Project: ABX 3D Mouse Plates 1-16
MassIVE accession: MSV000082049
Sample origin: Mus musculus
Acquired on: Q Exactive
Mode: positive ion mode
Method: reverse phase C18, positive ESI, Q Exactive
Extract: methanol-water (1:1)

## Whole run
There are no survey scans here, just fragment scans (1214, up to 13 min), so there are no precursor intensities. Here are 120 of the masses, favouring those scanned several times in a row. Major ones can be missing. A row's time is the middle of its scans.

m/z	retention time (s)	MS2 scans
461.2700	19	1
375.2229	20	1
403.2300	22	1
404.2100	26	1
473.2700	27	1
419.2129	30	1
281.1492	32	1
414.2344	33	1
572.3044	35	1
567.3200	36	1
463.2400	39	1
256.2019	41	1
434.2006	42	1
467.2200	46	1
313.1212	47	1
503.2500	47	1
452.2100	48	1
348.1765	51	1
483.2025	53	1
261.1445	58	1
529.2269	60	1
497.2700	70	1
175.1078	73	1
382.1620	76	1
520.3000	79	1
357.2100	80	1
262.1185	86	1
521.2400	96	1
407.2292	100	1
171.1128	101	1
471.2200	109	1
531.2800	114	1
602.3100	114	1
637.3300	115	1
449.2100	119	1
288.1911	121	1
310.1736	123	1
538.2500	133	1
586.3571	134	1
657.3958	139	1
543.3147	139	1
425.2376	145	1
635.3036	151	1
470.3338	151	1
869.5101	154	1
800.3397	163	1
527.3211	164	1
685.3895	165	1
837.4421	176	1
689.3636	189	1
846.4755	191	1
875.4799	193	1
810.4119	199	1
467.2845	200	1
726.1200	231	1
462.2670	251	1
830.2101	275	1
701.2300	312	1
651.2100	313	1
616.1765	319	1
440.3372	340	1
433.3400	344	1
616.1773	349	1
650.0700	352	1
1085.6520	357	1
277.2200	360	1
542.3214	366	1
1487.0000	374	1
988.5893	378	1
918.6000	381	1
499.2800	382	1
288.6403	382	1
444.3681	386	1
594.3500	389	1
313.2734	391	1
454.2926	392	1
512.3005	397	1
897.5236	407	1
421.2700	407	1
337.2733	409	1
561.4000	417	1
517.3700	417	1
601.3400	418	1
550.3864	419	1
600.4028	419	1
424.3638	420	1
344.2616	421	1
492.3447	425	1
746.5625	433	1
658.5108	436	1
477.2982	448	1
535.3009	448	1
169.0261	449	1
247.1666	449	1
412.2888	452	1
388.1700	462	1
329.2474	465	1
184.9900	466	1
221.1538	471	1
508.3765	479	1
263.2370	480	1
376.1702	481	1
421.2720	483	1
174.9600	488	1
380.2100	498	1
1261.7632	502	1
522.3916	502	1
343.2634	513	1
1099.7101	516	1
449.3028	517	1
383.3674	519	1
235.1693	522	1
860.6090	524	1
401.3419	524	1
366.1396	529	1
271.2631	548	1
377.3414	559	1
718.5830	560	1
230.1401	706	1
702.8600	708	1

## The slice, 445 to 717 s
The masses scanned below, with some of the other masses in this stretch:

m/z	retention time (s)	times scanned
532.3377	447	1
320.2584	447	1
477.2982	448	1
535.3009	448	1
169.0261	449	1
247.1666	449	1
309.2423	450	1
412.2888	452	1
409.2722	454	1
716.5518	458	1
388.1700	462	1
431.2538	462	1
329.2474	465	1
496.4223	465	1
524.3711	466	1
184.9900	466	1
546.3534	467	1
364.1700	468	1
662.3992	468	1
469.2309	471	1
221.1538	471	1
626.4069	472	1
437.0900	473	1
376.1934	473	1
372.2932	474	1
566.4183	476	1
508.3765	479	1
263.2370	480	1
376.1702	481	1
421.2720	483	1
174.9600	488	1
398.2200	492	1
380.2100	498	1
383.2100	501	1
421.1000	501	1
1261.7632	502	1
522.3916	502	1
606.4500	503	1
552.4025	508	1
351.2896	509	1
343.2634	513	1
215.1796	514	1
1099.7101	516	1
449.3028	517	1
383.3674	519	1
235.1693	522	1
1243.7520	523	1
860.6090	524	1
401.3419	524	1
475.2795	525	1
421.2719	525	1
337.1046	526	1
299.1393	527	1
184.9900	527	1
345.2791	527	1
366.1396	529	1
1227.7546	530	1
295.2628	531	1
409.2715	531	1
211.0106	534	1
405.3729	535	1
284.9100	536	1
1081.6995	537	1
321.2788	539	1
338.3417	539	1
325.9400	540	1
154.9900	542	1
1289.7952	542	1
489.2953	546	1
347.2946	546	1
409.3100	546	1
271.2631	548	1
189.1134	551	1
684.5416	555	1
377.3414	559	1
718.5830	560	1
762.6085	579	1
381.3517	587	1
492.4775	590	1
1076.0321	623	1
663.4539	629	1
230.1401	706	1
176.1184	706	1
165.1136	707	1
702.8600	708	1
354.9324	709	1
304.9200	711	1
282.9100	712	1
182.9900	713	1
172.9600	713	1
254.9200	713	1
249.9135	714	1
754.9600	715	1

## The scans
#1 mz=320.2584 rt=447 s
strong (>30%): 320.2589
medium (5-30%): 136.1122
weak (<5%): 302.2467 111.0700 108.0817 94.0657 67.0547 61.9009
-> Ion C20H34NO2+, likely [M+H]+ of C20H33NO2; structure open.
Fragment ions: 320.2589 C20H34NO2+ (precursor) | 136.1122 C9H14N+ | 108.0817 C7H10N+ | 94.0657 C6H8N+ | 67.0547 C5H7+
Candidates for C20H33NO2 [M+H]+, with the chance of each: O=C(CCCCCCCCCCCCCO)Nc1ccccc1 (in silico): 19% | none of these: 81%

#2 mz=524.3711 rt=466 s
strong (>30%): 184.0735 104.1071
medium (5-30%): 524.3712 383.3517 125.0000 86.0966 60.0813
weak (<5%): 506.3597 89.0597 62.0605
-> Ion formula C26H55NO7P+; adduct and structure open. Class: Glycerophospholipids.
Fragment ions: 524.3712 C26H55NO7P+ (precursor) | 506.3597 C26H53NO6P+ (H2O lost) | 383.3517 C24H47O3+ | 184.0735 C5H15NO4P+ | 125.0000 C2H6O4P+ | 104.1071 C5H14NO+ | 86.0966 C5H12N+ | 60.0813 C3H10N+

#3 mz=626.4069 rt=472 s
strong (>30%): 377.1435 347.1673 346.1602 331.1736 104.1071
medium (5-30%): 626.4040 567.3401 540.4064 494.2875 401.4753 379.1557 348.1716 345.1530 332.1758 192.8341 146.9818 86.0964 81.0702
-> By mass alone: 104.1071 C5H14NO+, 86.0964 C5H12N+, 81.0702 C6H9+.

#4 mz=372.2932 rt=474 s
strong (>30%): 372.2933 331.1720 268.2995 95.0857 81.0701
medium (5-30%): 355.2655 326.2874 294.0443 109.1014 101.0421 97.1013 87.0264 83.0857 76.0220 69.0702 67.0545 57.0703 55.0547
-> Ion C21H42NO2S+, likely [M+H]+ of C21H41NO2S; structure open. Class: Carboxylic acids and derivatives.
Fragment ions: 372.2933 C21H42NO2S+ (precursor) | 355.2655 C21H39O2S+ (NH3 lost) | 326.2874 C20H40NS+ (CH2O2 lost) | 268.2995 C18H38N+ | 109.1014 C8H13+ | 101.0421 C5H9S+ | 97.1013 C7H13+ | 95.0857 C7H11+ | 87.0264 C4H7S+ | 83.0857 C6H11+ | 81.0701 C6H9+ | 76.0220 C2H6NS+ | 69.0702 C5H9+ | 67.0545 C5H7+ | 57.0703 C4H9+ | 55.0547 C4H7+
Candidates for C21H41NO2S [M+H]+, with the chance of each: CCCCCCCCCCCCCCCCCC1NC(C(=O)O)CS1 (in silico): 20% | 2-(octadec-9-enylamino)-3-sulfanylpropanoic acid, CCCCCCCCC=CCCCCCCCCNC(CS)C(=O)O: 4% | none of these: 76%

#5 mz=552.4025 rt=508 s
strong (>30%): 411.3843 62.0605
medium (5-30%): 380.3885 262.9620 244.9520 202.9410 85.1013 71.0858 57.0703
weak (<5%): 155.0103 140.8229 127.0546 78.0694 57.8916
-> LPE 23:0, C28H58NO7P, [M+H]+; lysophosphatidylethanolamine by its class-specific fragments.
Fragment ions: 411.3843 C26H51O3+ | 380.3885 C25H50NO+ | 155.0103 C3H8O5P+ | 85.1013 C6H13+ | 71.0858 C5H11+ | 62.0605 C2H8NO+ | 57.0703 C4H9+

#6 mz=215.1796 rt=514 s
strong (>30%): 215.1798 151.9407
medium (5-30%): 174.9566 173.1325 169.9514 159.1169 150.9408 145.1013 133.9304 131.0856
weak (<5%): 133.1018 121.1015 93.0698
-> Best ion formula, uncertain: C16H23+. This spectrum alone may not be enough to confirm it. Some main peaks are unassigned, so the spectrum may be mixed.

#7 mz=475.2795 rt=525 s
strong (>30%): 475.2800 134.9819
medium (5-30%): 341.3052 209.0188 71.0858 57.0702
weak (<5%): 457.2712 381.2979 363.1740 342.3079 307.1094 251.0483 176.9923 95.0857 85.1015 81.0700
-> Tentatively CCCCCCCCCCCCCCCCCC(=O)OCC(O)COP(=O)(O)OC or a related isomer (C22H45O7P, [M+Na]+). Class: Glycerophospholipids.
Fragment ions: 475.2800 C22H45NaO7P+ (precursor) | 457.2712 C22H43NaO6P+ (H2O lost) | 381.2979 C21H42NaO4+ (CH3O3P lost) | 341.3052 C21H41O3+ | 209.0188 C4H11NaO6P+ | 134.9819 CH5NaO4P+ | 95.0857 C7H11+ | 71.0858 C5H11+ | 57.0702 C4H9+

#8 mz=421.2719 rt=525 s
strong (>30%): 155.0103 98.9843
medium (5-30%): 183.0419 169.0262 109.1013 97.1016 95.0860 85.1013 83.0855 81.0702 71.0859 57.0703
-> Best ion formula, uncertain: C21H42O6P+.
Fragment ions: 183.0419 C5H12O5P+ | 169.0262 C4H10O5P+ | 155.0103 C3H8O5P+ | 109.1013 C8H13+ | 98.9843 H4O4P+ | 97.1016 C7H13+ | 95.0860 C7H11+ | 85.1013 C6H13+ | 83.0855 C6H11+ | 81.0702 C6H9+ | 71.0859 C5H11+ | 57.0703 C4H9+
Candidates for C21H41O6P [M+H]+, with the chance of each: CPA(18:0/0:0), CCCCCCCCCCCCCCCCCC(=O)OCC1COP(=O)(O)O1: 41% | none of these: 59%

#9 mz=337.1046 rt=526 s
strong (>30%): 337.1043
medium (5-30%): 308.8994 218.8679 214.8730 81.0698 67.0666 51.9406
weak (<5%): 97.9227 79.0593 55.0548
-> Best ion formula, uncertain: C18H18NaO5+. A better scan would help confirm this.

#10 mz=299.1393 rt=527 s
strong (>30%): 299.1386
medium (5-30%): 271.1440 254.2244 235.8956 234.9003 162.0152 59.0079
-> Ion formula C17H19N2O3+; adduct and structure open. A better scan would help confirm this.

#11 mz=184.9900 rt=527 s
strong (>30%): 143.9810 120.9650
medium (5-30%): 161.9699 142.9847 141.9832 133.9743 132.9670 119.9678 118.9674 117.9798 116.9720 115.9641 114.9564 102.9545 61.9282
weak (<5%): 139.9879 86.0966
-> Likely inorganic or metal-containing ion.

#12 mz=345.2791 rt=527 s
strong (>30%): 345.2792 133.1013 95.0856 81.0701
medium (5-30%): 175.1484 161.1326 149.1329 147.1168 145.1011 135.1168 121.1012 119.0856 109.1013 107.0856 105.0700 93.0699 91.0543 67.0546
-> Tentatively the lipid FA 22:4;O methyl ester (C23H38O3, [M+H-H2O]+).
Fragment ions: 345.2792 C23H37O2+ (precursor) | 175.1484 C13H19+ | 161.1326 C12H17+ | 149.1329 C11H17+ | 147.1168 C11H15+ | 145.1011 C11H13+ | 135.1168 C10H15+ | 133.1013 C10H13+ | 121.1012 C9H13+ | 119.0856 C9H11+ | 109.1013 C8H13+ | 107.0856 C8H11+ | 105.0700 C8H9+ | 95.0856 C7H11+ | 93.0699 C7H9+ | 91.0543 C7H7+ | 81.0701 C6H9+ | 67.0546 C5H7+

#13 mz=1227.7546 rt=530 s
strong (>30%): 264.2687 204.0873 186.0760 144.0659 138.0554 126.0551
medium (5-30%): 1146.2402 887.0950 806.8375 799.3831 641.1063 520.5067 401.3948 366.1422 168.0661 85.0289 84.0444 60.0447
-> Ion C60H111N2O23+, likely [M+H]+ of C60H110N2O23; structure open. Class: Sphingolipids.
Fragment ions: 799.3831 C32H63O22+ | 366.1422 C17H22N2O7+• | 264.2687 C18H34N+ | 204.0873 C8H14NO5+ | 186.0760 C8H12NO4+ | 168.0661 C8H10NO3+ | 144.0659 C6H10NO3+ | 138.0554 C7H8NO2+ | 126.0551 C6H8NO2+ | 85.0289 C4H5O2+ | 84.0444 C4H6NO+ | 60.0447 C2H6NO+
Candidates for C60H110N2O23 [M+H]+, with the chance of each: Gb4Cer d18:1/16:0, CCCCCCCCCCCCCC=CC(O)C(COC1OC(CO)C(OC2OC(CO)C(OC3OC(CO)C(O)C(OC4OC(CO)C(O)C(O)C4NC(C)=O)C3O)C(O)C2O)C(O)C1O)NC(=O)CCCCCCCCCCCCCCC: 22% | iGb4Cer d18:1/16:0, CCCCCCCCCCCCCC=CC(O)C(COC1OC(CO)C(OC2OC(CO)C(O)C(OC3OC(CO)C(O)C(OC4OC(CO)C(O)C(O)C4NC(C)=O)C3O)C2O)C(O)C1O)NC(=O)CCCCCCCCCCCCCCC: 4% | CCCCCCCCCCCCCC=CC(O)C(COC1OC(CO)C(OC2OC(CO)C(OC3OC(CO)C(O)C(O)C3NC(C)=O)C(OC3OC(CO)C(O)C(O)C3O)C2O)C(O)C1O)NC(=O)CCCCCCCCCCCCCCC: 4% | CCCCCCCCCCCCCC=CC(O)C(COC1OC(CO)C(OC2OC(COC3OC(CO)C(O)C(O)C3NC(C)=O)C(O)C(OC3OC(CO)C(O)C(O)C3O)C2O)C(O)C1O)NC(=O)CCCCCCCCCCCCCCC: 4% | none of these: 66%

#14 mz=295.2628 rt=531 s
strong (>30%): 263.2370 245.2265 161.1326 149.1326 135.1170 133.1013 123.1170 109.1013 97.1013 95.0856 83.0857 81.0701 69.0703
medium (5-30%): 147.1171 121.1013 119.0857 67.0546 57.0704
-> Tentatively the lipid FA 18:1;O methyl ester (C19H36O3, [M+H-H2O]+).
Fragment ions: 263.2370 C18H31O+ (CH4O lost) | 245.2265 C18H29+ | 161.1326 C12H17+ | 149.1326 C11H17+ | 147.1171 C11H15+ | 135.1170 C10H15+ | 133.1013 C10H13+ | 123.1170 C9H15+ | 121.1013 C9H13+ | 119.0857 C9H11+ | 109.1013 C8H13+ | 97.1013 C7H13+ | 95.0856 C7H11+ | 83.0857 C6H11+ | 81.0701 C6H9+ | 69.0703 C5H9+ | 67.0546 C5H7+ | 57.0704 C4H9+

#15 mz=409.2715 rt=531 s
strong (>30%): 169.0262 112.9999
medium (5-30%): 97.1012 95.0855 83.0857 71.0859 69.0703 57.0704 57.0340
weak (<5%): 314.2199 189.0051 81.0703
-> Ion C20H42O6P+, likely [M+H]+ of C20H41O6P; structure open.
Fragment ions: 169.0262 C4H10O5P+ | 112.9999 CH6O4P+ | 97.1012 C7H13+ | 95.0855 C7H11+ | 83.0857 C6H11+ | 71.0859 C5H11+ | 69.0703 C5H9+ | 57.0704 C4H9+ | 57.0340 C3H5O+
Candidates for C20H41O6P [M+H]+, with the chance of each: CCCCCCCCCCCCCCCC1OCC(COP(=O)(O)OC)O1 (in silico): 19% | none of these: 81%

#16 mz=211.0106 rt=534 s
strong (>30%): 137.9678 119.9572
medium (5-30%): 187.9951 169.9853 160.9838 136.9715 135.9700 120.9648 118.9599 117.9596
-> Likely inorganic or metal-containing ion.

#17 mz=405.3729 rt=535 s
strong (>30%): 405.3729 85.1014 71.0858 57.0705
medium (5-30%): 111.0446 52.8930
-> Ion formula C27H49O2+; adduct and structure open. Class: Phenols.
Fragment ions: 405.3729 C27H49O2+ (precursor) | 111.0446 C6H7O2+ | 85.1014 C6H13+ | 71.0858 C5H11+ | 57.0705 C4H9+

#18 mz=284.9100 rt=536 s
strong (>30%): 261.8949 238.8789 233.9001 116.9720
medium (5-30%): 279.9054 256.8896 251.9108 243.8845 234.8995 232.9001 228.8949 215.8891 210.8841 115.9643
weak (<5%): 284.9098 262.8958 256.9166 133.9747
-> Likely inorganic or metal-containing ion.

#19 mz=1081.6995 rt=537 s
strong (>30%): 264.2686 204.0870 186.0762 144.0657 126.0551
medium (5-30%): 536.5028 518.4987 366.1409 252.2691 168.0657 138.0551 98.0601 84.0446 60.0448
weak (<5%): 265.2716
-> Ion formula C54H101N2O19+; adduct and structure open. Class: Sphingolipids.
Fragment ions: 264.2686 C18H34N+ | 252.2691 C17H34N+ | 204.0870 C8H14NO5+ | 186.0762 C8H12NO4+ | 168.0657 C8H10NO3+ | 144.0657 C6H10NO3+ | 138.0551 C7H8NO2+ | 126.0551 C6H8NO2+ | 98.0601 C5H8NO+ | 84.0446 C4H6NO+ | 60.0448 C2H6NO+

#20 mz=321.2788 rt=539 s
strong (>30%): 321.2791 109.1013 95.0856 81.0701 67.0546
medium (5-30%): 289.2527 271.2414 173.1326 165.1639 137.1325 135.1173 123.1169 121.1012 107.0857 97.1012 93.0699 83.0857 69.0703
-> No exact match. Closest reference: FA 20:2;O ([M+H-H2O]+ 307.2632), shifted by +14.0157 (+CH2). Ion formula C21H37O2+. Reads as one more CH2 (methylated form or homolog).
Fragment ions: 321.2791 C21H37O2+ (precursor) | 289.2527 C20H33O+ (CH4O lost) | 271.2414 C20H31+ | 173.1326 C13H17+ | 165.1639 C12H21+ | 137.1325 C10H17+ | 135.1173 C10H15+ | 123.1169 C9H15+ | 121.1012 C9H13+ | 109.1013 C8H13+ | 107.0857 C8H11+ | 97.1012 C7H13+ | 95.0856 C7H11+ | 93.0699 C7H9+ | 83.0857 C6H11+ | 81.0701 C6H9+ | 69.0703 C5H9+ | 67.0546 C5H7+

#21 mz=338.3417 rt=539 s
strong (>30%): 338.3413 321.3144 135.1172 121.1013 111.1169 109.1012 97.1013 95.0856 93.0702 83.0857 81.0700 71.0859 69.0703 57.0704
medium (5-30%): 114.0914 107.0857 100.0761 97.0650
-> Ion C22H44NO+, likely [M+H]+ of C22H43NO; structure open. Class: Fatty Acyls.
Fragment ions: 338.3413 C22H44NO+ (precursor) | 321.3144 C22H41O+ (NH3 lost) | 135.1172 C10H15+ | 121.1013 C9H13+ | 114.0914 C6H12NO+ | 111.1169 C8H15+ | 109.1012 C8H13+ | 107.0857 C8H11+ | 100.0761 C5H10NO+ | 97.1013 C7H13+ | 97.0650 C6H9O+ | 95.0856 C7H11+ | 93.0702 C7H9+ | 83.0857 C6H11+ | 81.0700 C6H9+ | 71.0859 C5H11+ | 69.0703 C5H9+ | 57.0704 C4H9+

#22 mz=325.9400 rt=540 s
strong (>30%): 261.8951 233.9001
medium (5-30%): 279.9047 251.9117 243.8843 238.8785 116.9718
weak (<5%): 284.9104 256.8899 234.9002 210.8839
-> Likely inorganic or metal-containing ion.

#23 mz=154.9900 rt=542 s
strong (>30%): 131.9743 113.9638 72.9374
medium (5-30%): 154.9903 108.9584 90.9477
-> Likely inorganic or metal-containing ion.

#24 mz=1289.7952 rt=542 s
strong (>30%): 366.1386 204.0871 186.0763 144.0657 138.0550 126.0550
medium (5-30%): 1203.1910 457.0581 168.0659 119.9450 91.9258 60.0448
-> By mass alone: 168.0659 C8H10NO3+, 144.0657 C6H10NO3+, 138.0550 C7H8NO2+, 126.0550 C6H8NO2+, 60.0448 C2H6NO+.

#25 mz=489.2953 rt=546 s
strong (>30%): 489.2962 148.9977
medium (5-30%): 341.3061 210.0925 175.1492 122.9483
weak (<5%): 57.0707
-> Ion C23H47NaO7P+, likely [M+Na]+ of C23H47O7P; structure open. Class: Glycerophospholipids.
Fragment ions: 489.2962 C23H47NaO7P+ (precursor) | 341.3061 C21H41O3+ | 175.1492 C13H19+ | 148.9977 C2H7NaO4P+ | 122.9483 CO5P+ | 57.0707 C4H9+
Candidates for C23H47O7P [M+Na]+, with the chance of each: CCCCCCCCCCCCCCCCCC(=O)OCC(O)COP(=O)(OC)OC (in silico): 17% | CCCCCCCCCCCCCCCCCC(=O)OCC(O)COP(=O)(O)OCC (in silico): 6% | none of these: 77%

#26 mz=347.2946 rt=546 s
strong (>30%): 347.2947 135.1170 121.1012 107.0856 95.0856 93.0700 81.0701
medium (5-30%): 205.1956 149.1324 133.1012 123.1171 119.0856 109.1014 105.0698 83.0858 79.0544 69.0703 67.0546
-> Level 3: related to FA 22:4, with +CH2 (+14.0157 Da). Ion C23H39O2+, neutral C23H38O2. Most simply one more CH2 (methylated form or homolog), position undetermined. Treat the relationship as a lead only.
Fragment ions: 347.2947 C23H39O2+ (precursor) | 205.1956 C15H25+ | 149.1324 C11H17+ | 135.1170 C10H15+ | 133.1012 C10H13+ | 123.1171 C9H15+ | 121.1012 C9H13+ | 119.0856 C9H11+ | 109.1014 C8H13+ | 107.0856 C8H11+ | 105.0698 C8H9+ | 95.0856 C7H11+ | 93.0700 C7H9+ | 83.0858 C6H11+ | 81.0701 C6H9+ | 79.0544 C6H7+

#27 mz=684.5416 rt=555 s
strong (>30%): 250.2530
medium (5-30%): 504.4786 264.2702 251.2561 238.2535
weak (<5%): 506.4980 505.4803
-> Ion C39H74NO8+, likely [M+H]+ of C39H73NO8; structure open. Class: Sphingolipids.
Fragment ions: 504.4786 C33H62NO2+ | 250.2530 C17H32N+ | 238.2535 C16H32N+

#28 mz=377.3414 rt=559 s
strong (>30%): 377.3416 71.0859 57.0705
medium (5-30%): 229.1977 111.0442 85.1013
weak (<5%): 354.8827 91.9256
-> Ion formula C25H45O2+; adduct and structure open. Class: Phenols.
Fragment ions: 377.3416 C25H45O2+ (precursor) | 111.0442 C6H7O2+ | 85.1013 C6H13+ | 71.0859 C5H11+ | 57.0705 C4H9+

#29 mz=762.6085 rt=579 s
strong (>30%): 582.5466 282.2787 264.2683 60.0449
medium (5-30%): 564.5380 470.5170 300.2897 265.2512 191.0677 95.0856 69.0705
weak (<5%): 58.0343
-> [M+H]+ of HexCer 36:0;O4, C42H83NO10.
Fragment ions: 582.5466 C36H72NO4+ | 564.5380 C36H70NO3+ | 300.2897 C18H38NO2+ | 282.2787 C18H36NO+ | 264.2683 C18H34N+ | 95.0856 C7H11+ | 69.0705 C5H9+ | 60.0449 C2H6NO+

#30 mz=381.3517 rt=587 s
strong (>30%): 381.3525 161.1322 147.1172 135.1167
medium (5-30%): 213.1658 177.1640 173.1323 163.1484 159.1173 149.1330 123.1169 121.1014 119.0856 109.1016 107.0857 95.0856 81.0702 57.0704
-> Ion formula C28H45+; adduct and structure open. Class: Steroids and steroid derivatives.
Fragment ions: 381.3525 C28H45+ (precursor) | 177.1640 C13H21+ | 173.1323 C13H17+ | 163.1484 C12H19+ | 161.1322 C12H17+ | 159.1173 C12H15+ | 149.1330 C11H17+ | 147.1172 C11H15+ | 135.1167 C10H15+ | 123.1169 C9H15+ | 121.1014 C9H13+ | 119.0856 C9H11+ | 109.1016 C8H13+ | 107.0857 C8H11+ | 95.0856 C7H11+ | 81.0702 C6H9+ | 57.0704 C4H9+
Candidates, with the chance of each: 24-Methylenecholesterol, C=C(CCC(C)C1CCC2C3CC=C4CC(O)CCC4(C)C3CCC12C)C(C)C as [M+H-H2O]+: 7% | CC(CC1=CCCCC1)C1CCC2C3CC=C4CCCCC4(C)C3CCC12C as [M+H]+: 4% | CC(C=CC(C)C(C)C)=C1CCC2C3CC=C4CCCCC4(C)C3CCC12C as [M+H]+: 3% | CCC(C)(O)CCCC(C)C1CCC2C3CC=C4CC(O)CCC4(C)C3CCC12C as [M+H-2H2O]+: 3% | none of these: 83%

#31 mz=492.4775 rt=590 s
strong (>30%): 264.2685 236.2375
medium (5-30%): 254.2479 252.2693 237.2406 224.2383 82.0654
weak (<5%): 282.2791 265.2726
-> ceramide; Cer 32:1;O2; C32H63NO3; [M+H-H2O]+. Sum composition; the individual chains are not resolved.
Fragment ions: 282.2791 C18H36NO+ | 264.2685 C18H34N+ | 254.2479 C16H32NO+ | 252.2693 C17H34N+ | 236.2375 C16H30N+ | 224.2383 C15H30N+ | 82.0654 C5H8N+

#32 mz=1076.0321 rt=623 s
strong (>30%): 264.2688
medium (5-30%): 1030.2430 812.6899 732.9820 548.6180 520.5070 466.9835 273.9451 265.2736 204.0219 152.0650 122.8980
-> Ion C68H135N2O6+, likely [M+NH4]+ of C68H131NO6; structure open.
Fragment ions: 264.2688 C18H34N+
Candidates for C68H131NO6 [M+NH4]+, with the chance of each: CCCCCC=CCC=CCCCCCCCC(=O)OCCCCCCCCCCCCCCCCCCCCCCCCCCCCCCCC(=O)NC(CO)C(O)C(O)CCCCCCCCCCCCCC: 13% | none of these: 87%

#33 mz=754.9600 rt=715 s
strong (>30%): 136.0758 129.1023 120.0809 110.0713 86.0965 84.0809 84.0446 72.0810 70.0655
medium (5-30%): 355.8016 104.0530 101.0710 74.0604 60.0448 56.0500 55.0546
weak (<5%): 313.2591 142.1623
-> By mass alone: 136.0758 C8H10NO+, 120.0809 C8H10N+, 110.0713 C5H8N3+, 101.0710 C4H9N2O+, 86.0965 C5H12N+, 84.0809 C5H10N+, 84.0446 C4H6NO+, 74.0604 C3H8NO+, 72.0810 C4H10N+, 70.0655 C4H8N+, 60.0448 C2H6NO+, 56.0500 C3H6N+, 55.0546 C4H7+.

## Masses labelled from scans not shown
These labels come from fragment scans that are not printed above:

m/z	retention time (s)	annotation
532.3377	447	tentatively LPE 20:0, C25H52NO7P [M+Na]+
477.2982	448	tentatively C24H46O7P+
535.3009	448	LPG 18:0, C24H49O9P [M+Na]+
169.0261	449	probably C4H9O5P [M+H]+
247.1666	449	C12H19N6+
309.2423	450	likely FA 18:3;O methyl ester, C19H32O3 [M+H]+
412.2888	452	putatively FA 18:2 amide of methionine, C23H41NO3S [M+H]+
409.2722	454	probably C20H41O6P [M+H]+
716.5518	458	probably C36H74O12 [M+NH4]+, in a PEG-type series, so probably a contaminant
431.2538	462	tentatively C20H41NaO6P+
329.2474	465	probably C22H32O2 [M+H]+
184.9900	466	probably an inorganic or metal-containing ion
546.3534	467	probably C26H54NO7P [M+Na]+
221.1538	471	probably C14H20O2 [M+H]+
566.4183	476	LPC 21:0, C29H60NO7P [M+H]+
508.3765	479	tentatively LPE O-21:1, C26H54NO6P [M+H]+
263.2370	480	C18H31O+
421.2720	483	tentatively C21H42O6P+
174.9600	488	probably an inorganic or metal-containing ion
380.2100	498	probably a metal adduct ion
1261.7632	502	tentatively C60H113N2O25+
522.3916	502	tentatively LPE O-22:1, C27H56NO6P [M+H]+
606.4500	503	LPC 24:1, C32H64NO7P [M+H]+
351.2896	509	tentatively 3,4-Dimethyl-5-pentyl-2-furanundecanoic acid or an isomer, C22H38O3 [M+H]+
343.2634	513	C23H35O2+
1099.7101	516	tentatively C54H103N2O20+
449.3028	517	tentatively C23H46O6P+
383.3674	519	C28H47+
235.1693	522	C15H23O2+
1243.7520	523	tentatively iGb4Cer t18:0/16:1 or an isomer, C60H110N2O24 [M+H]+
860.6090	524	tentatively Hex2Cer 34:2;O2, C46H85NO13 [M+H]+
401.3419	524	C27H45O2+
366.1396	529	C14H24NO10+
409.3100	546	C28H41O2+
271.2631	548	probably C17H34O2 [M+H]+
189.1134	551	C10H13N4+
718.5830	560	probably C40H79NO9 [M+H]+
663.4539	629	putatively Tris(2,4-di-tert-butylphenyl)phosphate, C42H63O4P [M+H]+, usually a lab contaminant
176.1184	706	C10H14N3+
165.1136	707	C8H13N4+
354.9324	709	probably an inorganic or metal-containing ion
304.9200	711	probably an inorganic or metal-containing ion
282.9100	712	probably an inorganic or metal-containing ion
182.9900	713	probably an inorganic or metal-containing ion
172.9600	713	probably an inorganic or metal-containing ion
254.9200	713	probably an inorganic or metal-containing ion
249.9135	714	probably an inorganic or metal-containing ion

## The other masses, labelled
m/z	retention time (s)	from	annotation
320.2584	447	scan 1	probably C20H33NO2 [M+H]+
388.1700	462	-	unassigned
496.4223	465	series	likely a PEG-type polymer or detergent, in a series 44.026 Da apart in neutral mass
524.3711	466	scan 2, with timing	probably [M+H]+ of the molecule that gives 546.3534 (C26H54NO7P)
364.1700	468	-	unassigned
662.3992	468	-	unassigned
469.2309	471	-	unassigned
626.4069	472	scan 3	unassigned
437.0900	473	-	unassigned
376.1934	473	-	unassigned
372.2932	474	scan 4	probably C21H41NO2S [M+H]+
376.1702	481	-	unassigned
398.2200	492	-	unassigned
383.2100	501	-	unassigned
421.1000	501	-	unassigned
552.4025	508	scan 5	LPE 23:0, C28H58NO7P [M+H]+
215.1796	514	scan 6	tentatively C16H23+ (the spectrum may be mixed)
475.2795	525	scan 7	tentatively CCCCCCCCCCCCCCCCCC(=O)OCC(O)COP(=O)(O)OC or an isomer, C22H45O7P [M+Na]+
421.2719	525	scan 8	tentatively C21H42O6P+
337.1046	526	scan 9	tentatively C18H18NaO5+
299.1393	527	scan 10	probably C17H19N2O3+
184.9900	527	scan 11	probably an inorganic or metal-containing ion
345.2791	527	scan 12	tentatively FA 22:4;O methyl ester, C23H38O3 [M+H-H2O]+
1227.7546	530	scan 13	probably C60H110N2O23 [M+H]+
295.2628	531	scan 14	tentatively FA 18:1;O methyl ester, C19H36O3 [M+H-H2O]+
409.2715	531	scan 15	probably C20H41O6P [M+H]+
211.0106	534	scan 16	probably an inorganic or metal-containing ion
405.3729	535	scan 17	C27H49O2+
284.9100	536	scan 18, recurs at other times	probably an inorganic or metal-containing ion (perhaps background, or a peak's tail)
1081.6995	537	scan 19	C54H101N2O19+
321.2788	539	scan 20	C21H37O2+
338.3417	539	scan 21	probably C22H43NO [M+H]+
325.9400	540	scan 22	probably an inorganic or metal-containing ion
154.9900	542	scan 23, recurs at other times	probably an inorganic or metal-containing ion (perhaps background, or a peak's tail)
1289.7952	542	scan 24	unassigned
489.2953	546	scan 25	probably C23H47O7P [M+Na]+
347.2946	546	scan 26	C23H39O2+
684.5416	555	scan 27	probably C39H73NO8 [M+H]+
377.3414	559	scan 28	C25H45O2+
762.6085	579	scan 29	HexCer 36:0;O4, C42H83NO10 [M+H]+
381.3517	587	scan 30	C28H45+
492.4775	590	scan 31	Cer 32:1;O2, C32H63NO3 [M+H-H2O]+
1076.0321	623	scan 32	probably C68H131NO6 [M+NH4]+
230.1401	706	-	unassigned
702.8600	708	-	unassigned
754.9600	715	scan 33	unassigned

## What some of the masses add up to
- At 467 s, 2 masses probably come from one molecule, C26H54NO7P: 546.3534 [M+Na]+ and 524.3711 [M+H]+.